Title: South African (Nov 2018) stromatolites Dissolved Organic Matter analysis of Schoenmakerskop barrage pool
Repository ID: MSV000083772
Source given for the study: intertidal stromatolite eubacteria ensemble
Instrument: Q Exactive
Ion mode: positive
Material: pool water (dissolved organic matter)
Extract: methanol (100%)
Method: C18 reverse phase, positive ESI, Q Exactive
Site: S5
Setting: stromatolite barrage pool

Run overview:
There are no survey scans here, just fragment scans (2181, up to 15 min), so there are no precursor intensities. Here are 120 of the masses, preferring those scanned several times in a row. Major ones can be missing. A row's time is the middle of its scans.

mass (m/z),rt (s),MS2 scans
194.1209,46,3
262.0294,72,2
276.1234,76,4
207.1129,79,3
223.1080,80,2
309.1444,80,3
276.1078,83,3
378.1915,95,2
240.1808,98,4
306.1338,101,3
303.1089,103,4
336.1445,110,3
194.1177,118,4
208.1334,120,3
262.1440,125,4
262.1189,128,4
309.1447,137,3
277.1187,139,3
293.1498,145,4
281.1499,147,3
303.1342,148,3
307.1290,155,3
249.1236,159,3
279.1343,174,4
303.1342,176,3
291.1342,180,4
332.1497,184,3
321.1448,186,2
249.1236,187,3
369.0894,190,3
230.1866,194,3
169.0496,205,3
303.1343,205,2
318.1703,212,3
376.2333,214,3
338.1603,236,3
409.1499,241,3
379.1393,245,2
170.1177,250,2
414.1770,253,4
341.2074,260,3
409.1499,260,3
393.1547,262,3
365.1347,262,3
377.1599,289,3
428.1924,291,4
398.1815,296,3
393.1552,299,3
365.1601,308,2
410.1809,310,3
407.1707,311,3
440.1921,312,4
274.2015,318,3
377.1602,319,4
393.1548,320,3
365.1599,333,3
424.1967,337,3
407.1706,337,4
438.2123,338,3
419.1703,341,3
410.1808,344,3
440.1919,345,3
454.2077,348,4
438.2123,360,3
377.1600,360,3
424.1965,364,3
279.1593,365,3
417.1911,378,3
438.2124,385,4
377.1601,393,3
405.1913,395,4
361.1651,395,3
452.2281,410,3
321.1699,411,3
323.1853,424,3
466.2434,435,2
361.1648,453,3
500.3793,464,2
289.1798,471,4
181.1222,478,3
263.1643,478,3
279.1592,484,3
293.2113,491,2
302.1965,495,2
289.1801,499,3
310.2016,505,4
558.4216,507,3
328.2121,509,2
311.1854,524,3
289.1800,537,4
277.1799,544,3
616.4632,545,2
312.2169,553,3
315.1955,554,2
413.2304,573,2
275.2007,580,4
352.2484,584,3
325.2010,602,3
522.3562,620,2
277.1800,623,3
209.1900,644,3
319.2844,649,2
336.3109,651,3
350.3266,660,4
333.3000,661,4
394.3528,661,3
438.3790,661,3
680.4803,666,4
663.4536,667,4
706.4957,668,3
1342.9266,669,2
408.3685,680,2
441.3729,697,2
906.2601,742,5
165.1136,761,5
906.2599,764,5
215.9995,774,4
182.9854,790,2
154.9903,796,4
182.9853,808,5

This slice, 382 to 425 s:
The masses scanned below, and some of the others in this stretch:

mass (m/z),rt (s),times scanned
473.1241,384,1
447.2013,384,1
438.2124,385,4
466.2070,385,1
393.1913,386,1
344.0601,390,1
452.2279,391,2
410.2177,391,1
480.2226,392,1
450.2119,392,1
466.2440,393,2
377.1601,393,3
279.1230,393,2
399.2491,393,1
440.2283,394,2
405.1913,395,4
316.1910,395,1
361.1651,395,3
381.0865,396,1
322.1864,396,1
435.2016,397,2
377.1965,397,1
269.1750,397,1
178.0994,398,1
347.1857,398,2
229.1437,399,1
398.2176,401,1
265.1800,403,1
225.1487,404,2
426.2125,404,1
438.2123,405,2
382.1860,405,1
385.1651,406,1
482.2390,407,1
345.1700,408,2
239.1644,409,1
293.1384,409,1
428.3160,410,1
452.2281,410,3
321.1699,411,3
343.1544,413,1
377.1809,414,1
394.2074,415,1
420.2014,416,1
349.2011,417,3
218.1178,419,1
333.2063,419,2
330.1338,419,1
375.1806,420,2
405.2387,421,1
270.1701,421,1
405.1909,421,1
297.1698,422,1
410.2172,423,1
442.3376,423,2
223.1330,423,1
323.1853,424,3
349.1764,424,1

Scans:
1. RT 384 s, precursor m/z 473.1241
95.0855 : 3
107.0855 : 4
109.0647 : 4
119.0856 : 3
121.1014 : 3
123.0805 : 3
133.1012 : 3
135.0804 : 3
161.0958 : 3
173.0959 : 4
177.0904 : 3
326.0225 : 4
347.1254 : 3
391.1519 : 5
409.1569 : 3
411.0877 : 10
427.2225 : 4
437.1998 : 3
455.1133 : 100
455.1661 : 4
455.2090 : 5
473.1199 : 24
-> Formula candidates: C22H26NaO8S+ 0.54; C28H25O3S2+ 0.16. If right, neutral C22H26O8S, [M+Na]+. Under C22H26NaO8S+: fragments: 455.1133 C22H24NaO7S+, 411.0877 C20H20NaO6S+, 391.1519 C22H24NaO5+. Neutral losses: H2O to 455.1133.

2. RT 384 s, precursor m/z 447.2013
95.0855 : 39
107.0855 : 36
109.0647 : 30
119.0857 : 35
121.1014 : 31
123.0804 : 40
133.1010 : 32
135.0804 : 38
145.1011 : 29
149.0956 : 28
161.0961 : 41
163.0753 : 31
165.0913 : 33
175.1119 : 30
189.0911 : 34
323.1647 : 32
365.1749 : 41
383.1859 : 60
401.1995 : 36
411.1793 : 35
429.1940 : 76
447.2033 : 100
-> Likely formula C24H30O8 ([M+H]+, ion C24H31O8+).
Peaks:
- 95.0855 = C7H11+
- 107.0855 = C8H11+
- 109.0647 = C7H9O+
- 119.0857 = C9H11+
- 145.1011 = C11H13+
- 149.0956 = C10H13O+
- 161.0961 = C11H13O+
- 163.0753 = C10H11O2+
- 165.0913 = C10H13O2+
- 175.1119 = C12H15O+
- 189.0911 = C12H13O2+
- 323.1647 = C21H23O3+
- 365.1749 = C23H25O4+
- 383.1859 = C23H27O5+
- 411.1793 = C24H27O6+
- 447.2033 = precursor

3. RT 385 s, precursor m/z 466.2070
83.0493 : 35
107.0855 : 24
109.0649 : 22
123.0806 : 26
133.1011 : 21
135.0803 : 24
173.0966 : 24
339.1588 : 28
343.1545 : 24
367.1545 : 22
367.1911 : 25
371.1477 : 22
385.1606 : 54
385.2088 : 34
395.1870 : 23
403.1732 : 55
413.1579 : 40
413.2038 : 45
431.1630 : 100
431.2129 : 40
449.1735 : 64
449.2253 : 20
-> The ion is C23H32NO9+.
Peaks:
- 83.0493 = C5H7O+
- 107.0855 = C8H11+
- 109.0649 = C7H9O+
- 173.0966 = C12H13O+
- 339.1588 = C21H23O4+
- 343.1545 = C20H23O5+
- 367.1545 = C22H23O5+
- 371.1477 = C21H23O6+
- 413.2038 = C20H31NO8+•

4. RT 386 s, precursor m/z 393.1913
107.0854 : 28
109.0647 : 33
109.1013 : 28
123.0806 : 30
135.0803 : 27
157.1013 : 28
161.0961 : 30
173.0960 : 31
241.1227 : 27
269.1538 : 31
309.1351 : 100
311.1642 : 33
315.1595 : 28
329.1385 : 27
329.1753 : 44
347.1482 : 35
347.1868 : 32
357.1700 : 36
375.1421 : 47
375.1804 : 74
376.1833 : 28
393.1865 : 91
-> Neutral losses: H2O to 375.1804, 2 H2O to 357.1700, C2H6O to 347.1482, CH2O2 + H2O to 329.1753. Low-mass fragments fit 157.1013 C12H13+, 109.1013 C8H13+, 109.0647 C7H9O+, 107.0854 C8H11+.

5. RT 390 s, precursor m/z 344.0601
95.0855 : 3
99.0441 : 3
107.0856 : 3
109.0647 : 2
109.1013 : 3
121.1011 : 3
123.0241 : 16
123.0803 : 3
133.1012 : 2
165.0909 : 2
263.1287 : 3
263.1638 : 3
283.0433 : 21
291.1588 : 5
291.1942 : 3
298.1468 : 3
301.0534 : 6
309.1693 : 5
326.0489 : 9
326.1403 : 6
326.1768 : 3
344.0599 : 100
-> Neutral losses: H2O to 326.0489, HNCO to 301.0534. Low-mass fragments fit 109.1013 C8H13+, 109.0647 C7H9O+, 107.0856 C8H11+, 99.0441 C5H7O2+, 95.0855 C7H11+.

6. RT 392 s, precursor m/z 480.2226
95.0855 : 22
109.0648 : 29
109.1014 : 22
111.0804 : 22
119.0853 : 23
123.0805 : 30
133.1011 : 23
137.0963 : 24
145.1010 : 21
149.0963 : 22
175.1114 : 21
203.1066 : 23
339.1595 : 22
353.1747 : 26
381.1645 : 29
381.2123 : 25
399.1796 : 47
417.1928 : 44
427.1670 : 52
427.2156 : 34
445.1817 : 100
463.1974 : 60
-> Likely formula C24H30O9 ([M+NH4]+, ion C24H34NO9+).
Peaks:
- 95.0855 = C7H11+
- 109.0648 = C7H9O+
- 109.1014 = C8H13+
- 111.0804 = C7H11O+
- 119.0853 = C9H11+
- 137.0963 = C9H13O+
- 145.1010 = C11H13+
- 149.0963 = C10H13O+
- 175.1114 = C12H15O+
- 203.1066 = C13H15O2+
- 339.1595 = C21H23O4+
- 353.1747 = C22H25O4+
- 399.1796 = C23H27O6+
- 463.1974 = C24H31O9+

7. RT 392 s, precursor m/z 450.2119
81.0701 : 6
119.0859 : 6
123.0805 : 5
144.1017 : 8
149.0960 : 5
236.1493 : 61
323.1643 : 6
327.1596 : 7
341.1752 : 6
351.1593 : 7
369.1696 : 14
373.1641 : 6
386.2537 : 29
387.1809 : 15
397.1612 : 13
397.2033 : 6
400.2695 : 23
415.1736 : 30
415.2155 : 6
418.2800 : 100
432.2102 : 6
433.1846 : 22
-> Best ion formula, uncertain: C23H32NO8+. This ion alone may not settle the call.

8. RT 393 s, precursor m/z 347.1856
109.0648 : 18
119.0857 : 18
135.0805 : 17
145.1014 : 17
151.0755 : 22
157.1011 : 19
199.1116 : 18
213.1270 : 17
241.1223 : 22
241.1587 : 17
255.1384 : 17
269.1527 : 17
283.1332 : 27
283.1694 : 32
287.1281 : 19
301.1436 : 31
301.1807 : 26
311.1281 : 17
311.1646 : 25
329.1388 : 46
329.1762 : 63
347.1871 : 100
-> The ion is C20H27O5+.
Peaks:
- 109.0648 = C7H9O+
- 119.0857 = C9H11+
- 145.1014 = C11H13+
- 151.0755 = C9H11O2+
- 157.1011 = C12H13+
- 199.1116 = C14H15O+
- 213.1270 = C15H17O+
- 241.1223 = C16H17O2+
- 241.1587 = C17H21O+
- 255.1384 = C17H19O2+
- 269.1527 = C18H21O2+
- 283.1332 = C18H19O3+
- 283.1694 = C19H23O2+
- 287.1281 = C17H19O4+
- 301.1436 = C18H21O4+
- 301.1807 = C19H25O3+
- 311.1646 = C20H23O3+
- 347.1871 = precursor

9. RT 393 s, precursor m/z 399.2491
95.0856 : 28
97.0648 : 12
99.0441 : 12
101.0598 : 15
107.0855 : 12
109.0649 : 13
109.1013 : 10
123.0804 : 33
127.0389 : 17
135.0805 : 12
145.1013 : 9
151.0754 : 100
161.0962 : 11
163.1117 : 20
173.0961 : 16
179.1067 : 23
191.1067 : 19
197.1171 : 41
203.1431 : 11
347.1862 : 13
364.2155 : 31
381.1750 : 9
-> Best ion formula, uncertain: C20H35N2O6+. This ion alone may not settle the call.
Peaks:
- 95.0856 = C7H11+
- 97.0648 = C6H9O+
- 99.0441 = C5H7O2+
- 101.0598 = C5H9O2+
- 107.0855 = C8H11+
- 109.0649 = C7H9O+
- 109.1013 = C8H13+
- 127.0389 = C6H7O3+
- 145.1013 = C11H13+
- 151.0754 = C9H11O2+
- 161.0962 = C11H13O+
- 163.1117 = C11H15O+
- 173.0961 = C12H13O+
- 179.1067 = C11H15O2+
- 191.1067 = C12H15O2+
- 197.1171 = C11H17O3+
- 203.1431 = C14H19O+

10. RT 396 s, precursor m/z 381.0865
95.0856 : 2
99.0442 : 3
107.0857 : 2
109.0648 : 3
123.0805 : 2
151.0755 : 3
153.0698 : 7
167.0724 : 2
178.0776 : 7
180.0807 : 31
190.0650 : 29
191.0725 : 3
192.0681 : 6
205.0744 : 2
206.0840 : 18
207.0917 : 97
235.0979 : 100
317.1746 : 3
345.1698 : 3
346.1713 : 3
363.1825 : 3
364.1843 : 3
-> [M+H]+ of C18H13ClN6O2; a weak lead is O=C(O)c1c(Cl)ncn1Cc1ccc(-c2ccccc2-c2nn[nH]n2)cc1 or something close to it.
Chance of each structure for C18H13ClN6O2 [M+H]+:
- O=C(O)c1c(Cl)ncn1Cc1ccc(-c2ccccc2-c2nn[nH]n2)cc1 0.18
- O=c1[nH]c(=O)n(Cc2ccc(-c3ccccc3-c3nn[nH]n3)cc2)cc1Cl (in silico) 0.03
- other 0.79
Peaks:
- 153.0698 = C12H9+
- 180.0807 = C13H10N+
- 190.0650 = C14H8N+
- 206.0840 = C14H10N2+•
- 207.0917 = C14H11N2+
- 235.0979 = C14H11N4+

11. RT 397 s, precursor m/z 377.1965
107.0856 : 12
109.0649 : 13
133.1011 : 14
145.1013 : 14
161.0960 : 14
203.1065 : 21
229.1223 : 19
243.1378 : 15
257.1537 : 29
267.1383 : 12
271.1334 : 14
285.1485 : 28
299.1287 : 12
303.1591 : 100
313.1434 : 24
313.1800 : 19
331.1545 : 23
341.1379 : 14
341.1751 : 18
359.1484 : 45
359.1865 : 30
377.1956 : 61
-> Likely formula C21H28O6 ([M+H]+, ion C21H29O6+).
Chance of each structure for C21H28O6 [M+H]+:
- C=C(C)C1CC=C(C(=O)OCC)CC(=O)CC2(C)CC(=O)C(CC(=O)C1)O2 0.07
- COC1=C(C)C2CC(=O)OC3CC4C(C)CC(=O)C(O)C4(C)C(C1=O)C32C 0.03
- other 0.90
Peaks:
- 107.0856 = C8H11+
- 109.0649 = C7H9O+
- 145.1013 = C11H13+
- 161.0960 = C11H13O+
- 203.1065 = C13H15O2+
- 229.1223 = C15H17O2+
- 243.1378 = C16H19O2+
- 257.1537 = C17H21O2+
- 267.1383 = C18H19O2+
- 271.1334 = C17H19O3+
- 285.1485 = C18H21O3+
- 299.1287 = C18H19O4+
- 303.1591 = C18H23O4+
- 313.1434 = C19H21O4+
- 313.1800 = C20H25O3+
- 331.1545 = C19H23O5+
- 341.1751 = C21H25O4+
- 377.1956 = precursor

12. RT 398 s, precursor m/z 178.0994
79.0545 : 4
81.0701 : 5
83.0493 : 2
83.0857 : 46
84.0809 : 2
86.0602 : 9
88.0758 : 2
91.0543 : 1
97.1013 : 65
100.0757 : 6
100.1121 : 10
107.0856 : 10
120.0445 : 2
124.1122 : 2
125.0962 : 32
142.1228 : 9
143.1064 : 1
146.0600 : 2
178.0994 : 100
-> [M+H]+ of C8H16ClNO; best candidate, uncertain: 8-chlorooctanamide, NC(=O)CCCCCCCCl. Class: Fatty Acyls.
Chance of each structure for C8H16ClNO [M+H]+:
- 8-chlorooctanamide, NC(=O)CCCCCCCCl 0.64
- other 0.36
Peaks:
- 79.0545 = C6H7+
- 81.0701 = C6H9+
- 83.0857 = C6H11+
- 86.0602 = C4H8NO+
- 97.1013 = C7H13+
- 100.0757 = C5H10NO+
- 100.1121 = C6H14N+
- 142.1228 = C8H16NO+
- 178.0994 = precursor

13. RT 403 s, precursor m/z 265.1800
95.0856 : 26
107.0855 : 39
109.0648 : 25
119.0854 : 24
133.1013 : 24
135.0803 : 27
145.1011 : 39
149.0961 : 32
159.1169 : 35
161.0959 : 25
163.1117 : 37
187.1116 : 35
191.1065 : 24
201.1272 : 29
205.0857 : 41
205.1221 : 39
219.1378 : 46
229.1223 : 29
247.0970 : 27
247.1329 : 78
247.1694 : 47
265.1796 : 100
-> The ion is C16H25O3+.
Chance of each structure for C16H24O3 [M+H]+:
- dinor-OPDA, CCC=CCC1C(=O)C=CC1CCCCCC(=O)O 0.15
- other 0.85
Peaks:
- 95.0856 = C7H11+
- 107.0855 = C8H11+
- 109.0648 = C7H9O+
- 119.0854 = C9H11+
- 145.1011 = C11H13+
- 149.0961 = C10H13O+
- 159.1169 = C12H15+
- 161.0959 = C11H13O+
- 163.1117 = C11H15O+
- 187.1116 = C13H15O+
- 191.1065 = C12H15O2+
- 201.1272 = C14H17O+
- 205.1221 = C13H17O2+
- 219.1378 = C14H19O2+
- 247.1694 = C16H23O2+
- 265.1796 = precursor

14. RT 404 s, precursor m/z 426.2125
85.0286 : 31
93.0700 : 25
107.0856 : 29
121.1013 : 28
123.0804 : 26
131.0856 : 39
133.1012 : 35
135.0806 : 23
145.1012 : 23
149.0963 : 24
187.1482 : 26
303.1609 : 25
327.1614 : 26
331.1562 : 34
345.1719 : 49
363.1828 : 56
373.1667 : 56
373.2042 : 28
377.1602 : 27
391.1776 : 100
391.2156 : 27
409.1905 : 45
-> The ion is C21H32NO8+. A better scan would help confirm this.

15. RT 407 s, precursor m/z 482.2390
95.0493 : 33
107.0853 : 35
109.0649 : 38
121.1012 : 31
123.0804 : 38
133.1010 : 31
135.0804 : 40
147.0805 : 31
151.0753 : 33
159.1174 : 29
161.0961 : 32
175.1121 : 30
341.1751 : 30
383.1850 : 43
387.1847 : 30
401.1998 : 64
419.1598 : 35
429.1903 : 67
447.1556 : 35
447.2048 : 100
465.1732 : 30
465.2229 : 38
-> Likely formula C24H32O9 ([M+NH4]+, ion C24H36NO9+).
Peaks:
- 95.0493 = C6H7O+
- 107.0853 = C8H11+
- 109.0649 = C7H9O+
- 147.0805 = C10H11O+
- 151.0753 = C9H11O2+
- 159.1174 = C12H15+
- 161.0961 = C11H13O+
- 175.1121 = C12H15O+
- 341.1751 = C21H25O4+
- 383.1850 = C23H27O5+
- 429.1903 = C24H29O7+

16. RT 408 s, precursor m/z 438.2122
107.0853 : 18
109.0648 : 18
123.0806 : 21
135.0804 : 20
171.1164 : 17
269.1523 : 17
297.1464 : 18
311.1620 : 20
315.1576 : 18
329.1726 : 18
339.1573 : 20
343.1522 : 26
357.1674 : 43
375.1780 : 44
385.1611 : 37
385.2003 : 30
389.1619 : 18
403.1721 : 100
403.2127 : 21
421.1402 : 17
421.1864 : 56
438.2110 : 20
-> The ion is C22H32NO8+. A better scan would help confirm this.

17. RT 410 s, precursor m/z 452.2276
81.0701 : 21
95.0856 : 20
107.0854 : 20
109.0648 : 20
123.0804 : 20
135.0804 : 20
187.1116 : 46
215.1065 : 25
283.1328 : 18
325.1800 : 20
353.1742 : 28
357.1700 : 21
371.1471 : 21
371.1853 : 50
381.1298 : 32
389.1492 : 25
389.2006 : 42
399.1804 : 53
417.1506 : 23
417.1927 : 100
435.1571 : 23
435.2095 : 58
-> Likely formula C23H30O8 ([M+NH4]+, ion C23H34NO8+).
Peaks:
- 81.0701 = C6H9+
- 95.0856 = C7H11+
- 107.0854 = C8H11+
- 109.0648 = C7H9O+
- 187.1116 = C13H15O+
- 215.1065 = C14H15O2+
- 325.1800 = C21H25O3+
- 353.1742 = C22H25O4+
- 357.1700 = C21H25O5+
- 371.1853 = C22H27O5+
- 399.1804 = C23H27O6+

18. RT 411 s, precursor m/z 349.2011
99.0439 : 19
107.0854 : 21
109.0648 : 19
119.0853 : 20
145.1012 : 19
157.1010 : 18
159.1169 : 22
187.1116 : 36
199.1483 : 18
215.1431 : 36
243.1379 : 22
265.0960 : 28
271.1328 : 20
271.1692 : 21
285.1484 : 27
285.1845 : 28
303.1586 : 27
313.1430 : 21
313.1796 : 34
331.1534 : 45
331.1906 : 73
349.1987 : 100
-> Neutral losses: H2O to 331.1906, 2 H2O to 313.1796, C2H6O to 303.1586, CH2O2 + H2O to 285.1845. Low-mass fragments fit 159.1169 C12H15+, 157.1010 C12H13+, 145.1012 C11H13+, 119.0853 C9H11+, 109.0648 C7H9O+, 107.0854 C8H11+, 99.0439 C5H7O2+.

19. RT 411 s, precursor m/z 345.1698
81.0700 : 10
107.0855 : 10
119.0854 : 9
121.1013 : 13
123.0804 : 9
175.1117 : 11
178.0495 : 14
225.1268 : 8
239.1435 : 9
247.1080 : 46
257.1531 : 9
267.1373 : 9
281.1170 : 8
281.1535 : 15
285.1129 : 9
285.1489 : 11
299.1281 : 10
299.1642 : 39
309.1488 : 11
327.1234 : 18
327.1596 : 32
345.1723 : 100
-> Neutral losses: H2O to 327.1596, CH2O2 to 299.1642, C2H4O2 to 285.1489, CH2O2 + H2O to 281.1535. Low-mass fragments fit 119.0854 C9H11+, 107.0855 C8H11+, 81.0700 C6H9+.

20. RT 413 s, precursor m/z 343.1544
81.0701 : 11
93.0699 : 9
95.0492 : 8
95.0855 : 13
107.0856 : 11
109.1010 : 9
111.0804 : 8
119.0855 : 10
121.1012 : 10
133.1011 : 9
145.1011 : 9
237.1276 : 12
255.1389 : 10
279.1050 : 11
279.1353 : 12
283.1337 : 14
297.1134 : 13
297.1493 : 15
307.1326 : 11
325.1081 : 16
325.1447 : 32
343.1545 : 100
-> The ion is C20H23O5+.
Peaks:
- 81.0701 = C6H9+
- 93.0699 = C7H9+
- 95.0492 = C6H7O+
- 95.0855 = C7H11+
- 107.0856 = C8H11+
- 109.1010 = C8H13+
- 111.0804 = C7H11O+
- 119.0855 = C9H11+
- 145.1011 = C11H13+
- 237.1276 = C17H17O+
- 283.1337 = C18H19O3+
- 297.1493 = C19H21O3+
- 307.1326 = C20H19O3+
- 343.1545 = precursor

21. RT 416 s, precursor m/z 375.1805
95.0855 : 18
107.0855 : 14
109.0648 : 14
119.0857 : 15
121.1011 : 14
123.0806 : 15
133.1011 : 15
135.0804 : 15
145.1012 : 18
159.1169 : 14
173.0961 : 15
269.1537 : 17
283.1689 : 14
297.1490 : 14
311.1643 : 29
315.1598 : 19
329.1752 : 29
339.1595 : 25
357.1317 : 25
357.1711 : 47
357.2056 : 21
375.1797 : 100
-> The ion is C21H27O6+.
Peaks:
- 95.0855 = C7H11+
- 107.0855 = C8H11+
- 109.0648 = C7H9O+
- 119.0857 = C9H11+
- 145.1012 = C11H13+
- 159.1169 = C12H15+
- 173.0961 = C12H13O+
- 269.1537 = C18H21O2+
- 283.1689 = C19H23O2+
- 297.1490 = C19H21O3+
- 311.1643 = C20H23O3+
- 315.1598 = C19H23O4+
- 329.1752 = C20H25O4+
- 339.1595 = C21H23O4+
- 375.1797 = precursor

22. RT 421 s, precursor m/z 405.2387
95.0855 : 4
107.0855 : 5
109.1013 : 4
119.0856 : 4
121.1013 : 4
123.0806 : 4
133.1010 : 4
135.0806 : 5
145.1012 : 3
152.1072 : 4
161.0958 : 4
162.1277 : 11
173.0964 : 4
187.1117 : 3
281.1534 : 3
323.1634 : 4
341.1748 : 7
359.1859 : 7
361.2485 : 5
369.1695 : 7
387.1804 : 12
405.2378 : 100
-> Neutral losses: CO2 to 361.2485. Low-mass fragments fit 162.1277 C11H16N+, 152.1072 C9H14NO+, 145.1012 C11H13+, 119.0856 C9H11+, 109.1013 C8H13+, 107.0855 C8H11+, 95.0855 C7H11+.

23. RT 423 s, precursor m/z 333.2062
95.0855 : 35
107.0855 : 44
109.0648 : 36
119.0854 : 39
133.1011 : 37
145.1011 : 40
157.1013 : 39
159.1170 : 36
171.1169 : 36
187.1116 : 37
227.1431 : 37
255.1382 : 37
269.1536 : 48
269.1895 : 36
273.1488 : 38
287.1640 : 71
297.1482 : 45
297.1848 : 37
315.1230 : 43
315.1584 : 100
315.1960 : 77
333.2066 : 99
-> The ion is C20H29O4+.
Peaks:
- 95.0855 = C7H11+
- 107.0855 = C8H11+
- 109.0648 = C7H9O+
- 119.0854 = C9H11+
- 145.1011 = C11H13+
- 157.1013 = C12H13+
- 159.1170 = C12H15+
- 171.1169 = C13H15+
- 187.1116 = C13H15O+
- 227.1431 = C16H19O+
- 255.1382 = C17H19O2+
- 269.1536 = C18H21O2+
- 269.1895 = C19H25O+
- 273.1488 = C17H21O3+
- 287.1640 = C18H23O3+
- 297.1848 = C20H25O2+
- 315.1960 = C20H27O3+
- 333.2066 = precursor

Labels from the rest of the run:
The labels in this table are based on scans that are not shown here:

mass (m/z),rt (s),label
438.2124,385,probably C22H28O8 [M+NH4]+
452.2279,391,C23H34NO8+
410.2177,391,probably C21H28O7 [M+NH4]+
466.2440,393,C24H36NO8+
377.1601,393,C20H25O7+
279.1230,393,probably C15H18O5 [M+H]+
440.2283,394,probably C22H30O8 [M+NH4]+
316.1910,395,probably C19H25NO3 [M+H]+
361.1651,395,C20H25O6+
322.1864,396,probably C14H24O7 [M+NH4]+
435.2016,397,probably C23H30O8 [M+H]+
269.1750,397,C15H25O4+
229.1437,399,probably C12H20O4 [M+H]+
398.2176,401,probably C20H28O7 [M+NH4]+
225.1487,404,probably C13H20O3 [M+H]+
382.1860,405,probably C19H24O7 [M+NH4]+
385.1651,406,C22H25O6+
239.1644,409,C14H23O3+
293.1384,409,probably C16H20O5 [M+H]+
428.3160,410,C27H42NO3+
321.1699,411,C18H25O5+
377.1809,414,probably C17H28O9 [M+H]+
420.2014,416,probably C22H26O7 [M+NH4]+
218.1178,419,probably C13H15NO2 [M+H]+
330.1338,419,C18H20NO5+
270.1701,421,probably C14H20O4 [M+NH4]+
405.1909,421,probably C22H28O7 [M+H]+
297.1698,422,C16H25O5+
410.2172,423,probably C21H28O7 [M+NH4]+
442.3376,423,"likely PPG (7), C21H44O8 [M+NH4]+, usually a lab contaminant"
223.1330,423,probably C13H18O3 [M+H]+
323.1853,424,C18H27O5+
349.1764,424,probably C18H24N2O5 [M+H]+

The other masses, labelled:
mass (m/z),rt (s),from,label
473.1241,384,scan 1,unknown
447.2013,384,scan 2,probably C24H30O8 [M+H]+
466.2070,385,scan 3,C23H32NO9+
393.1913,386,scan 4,unknown
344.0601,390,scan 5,unknown
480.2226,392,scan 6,probably C24H30O9 [M+NH4]+
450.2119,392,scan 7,tentatively C23H32NO8+
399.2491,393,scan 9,tentatively C20H35N2O6+
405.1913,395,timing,probably [M+H-H2O]+ of the molecule that gives 440.2283 (C22H30O8)
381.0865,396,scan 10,"tentatively O=C(O)c1c(Cl)ncn1Cc1ccc(-c2ccccc2-c2nn[nH]n2)cc1 or an isomer, C18H13ClN6O2 [M+H]+"
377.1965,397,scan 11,probably C21H28O6 [M+H]+
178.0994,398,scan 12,"tentatively 8-chlorooctanamide, C8H16ClNO [M+H]+"
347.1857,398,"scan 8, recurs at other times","C20H27O5+ (perhaps background, or a peak's tail)"
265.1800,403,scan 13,C16H25O3+
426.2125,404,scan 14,probably C21H32NO8+
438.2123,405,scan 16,probably C22H32NO8+
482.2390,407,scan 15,probably C24H32O9 [M+NH4]+
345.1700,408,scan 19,unknown
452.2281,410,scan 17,probably C23H30O8 [M+NH4]+
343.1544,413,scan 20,C20H23O5+
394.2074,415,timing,probably [M+NH4]+ of the molecule that gives 377.1809 (C17H28O9)
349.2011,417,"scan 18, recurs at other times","unknown (perhaps background, or a peak's tail)"
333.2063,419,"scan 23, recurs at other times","C20H29O4+ (perhaps background, or a peak's tail)"
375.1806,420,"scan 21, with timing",probably [M+H-H2O]+ of the molecule that gives 410.2172 (C21H28O7)
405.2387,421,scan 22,unknown

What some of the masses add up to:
- At 394 s, 2 masses probably come from one molecule, C22H30O8: 440.2283 [M+NH4]+ and 405.1913 [M+H-H2O]+.
- At 414 s, 2 masses probably come from one molecule, C17H28O9: 377.1809 [M+H]+ and 394.2074 [M+NH4]+.
- At 423 s, 2 masses probably come from one molecule, C21H28O7: 410.2172 [M+NH4]+ and 375.1806 [M+H-H2O]+.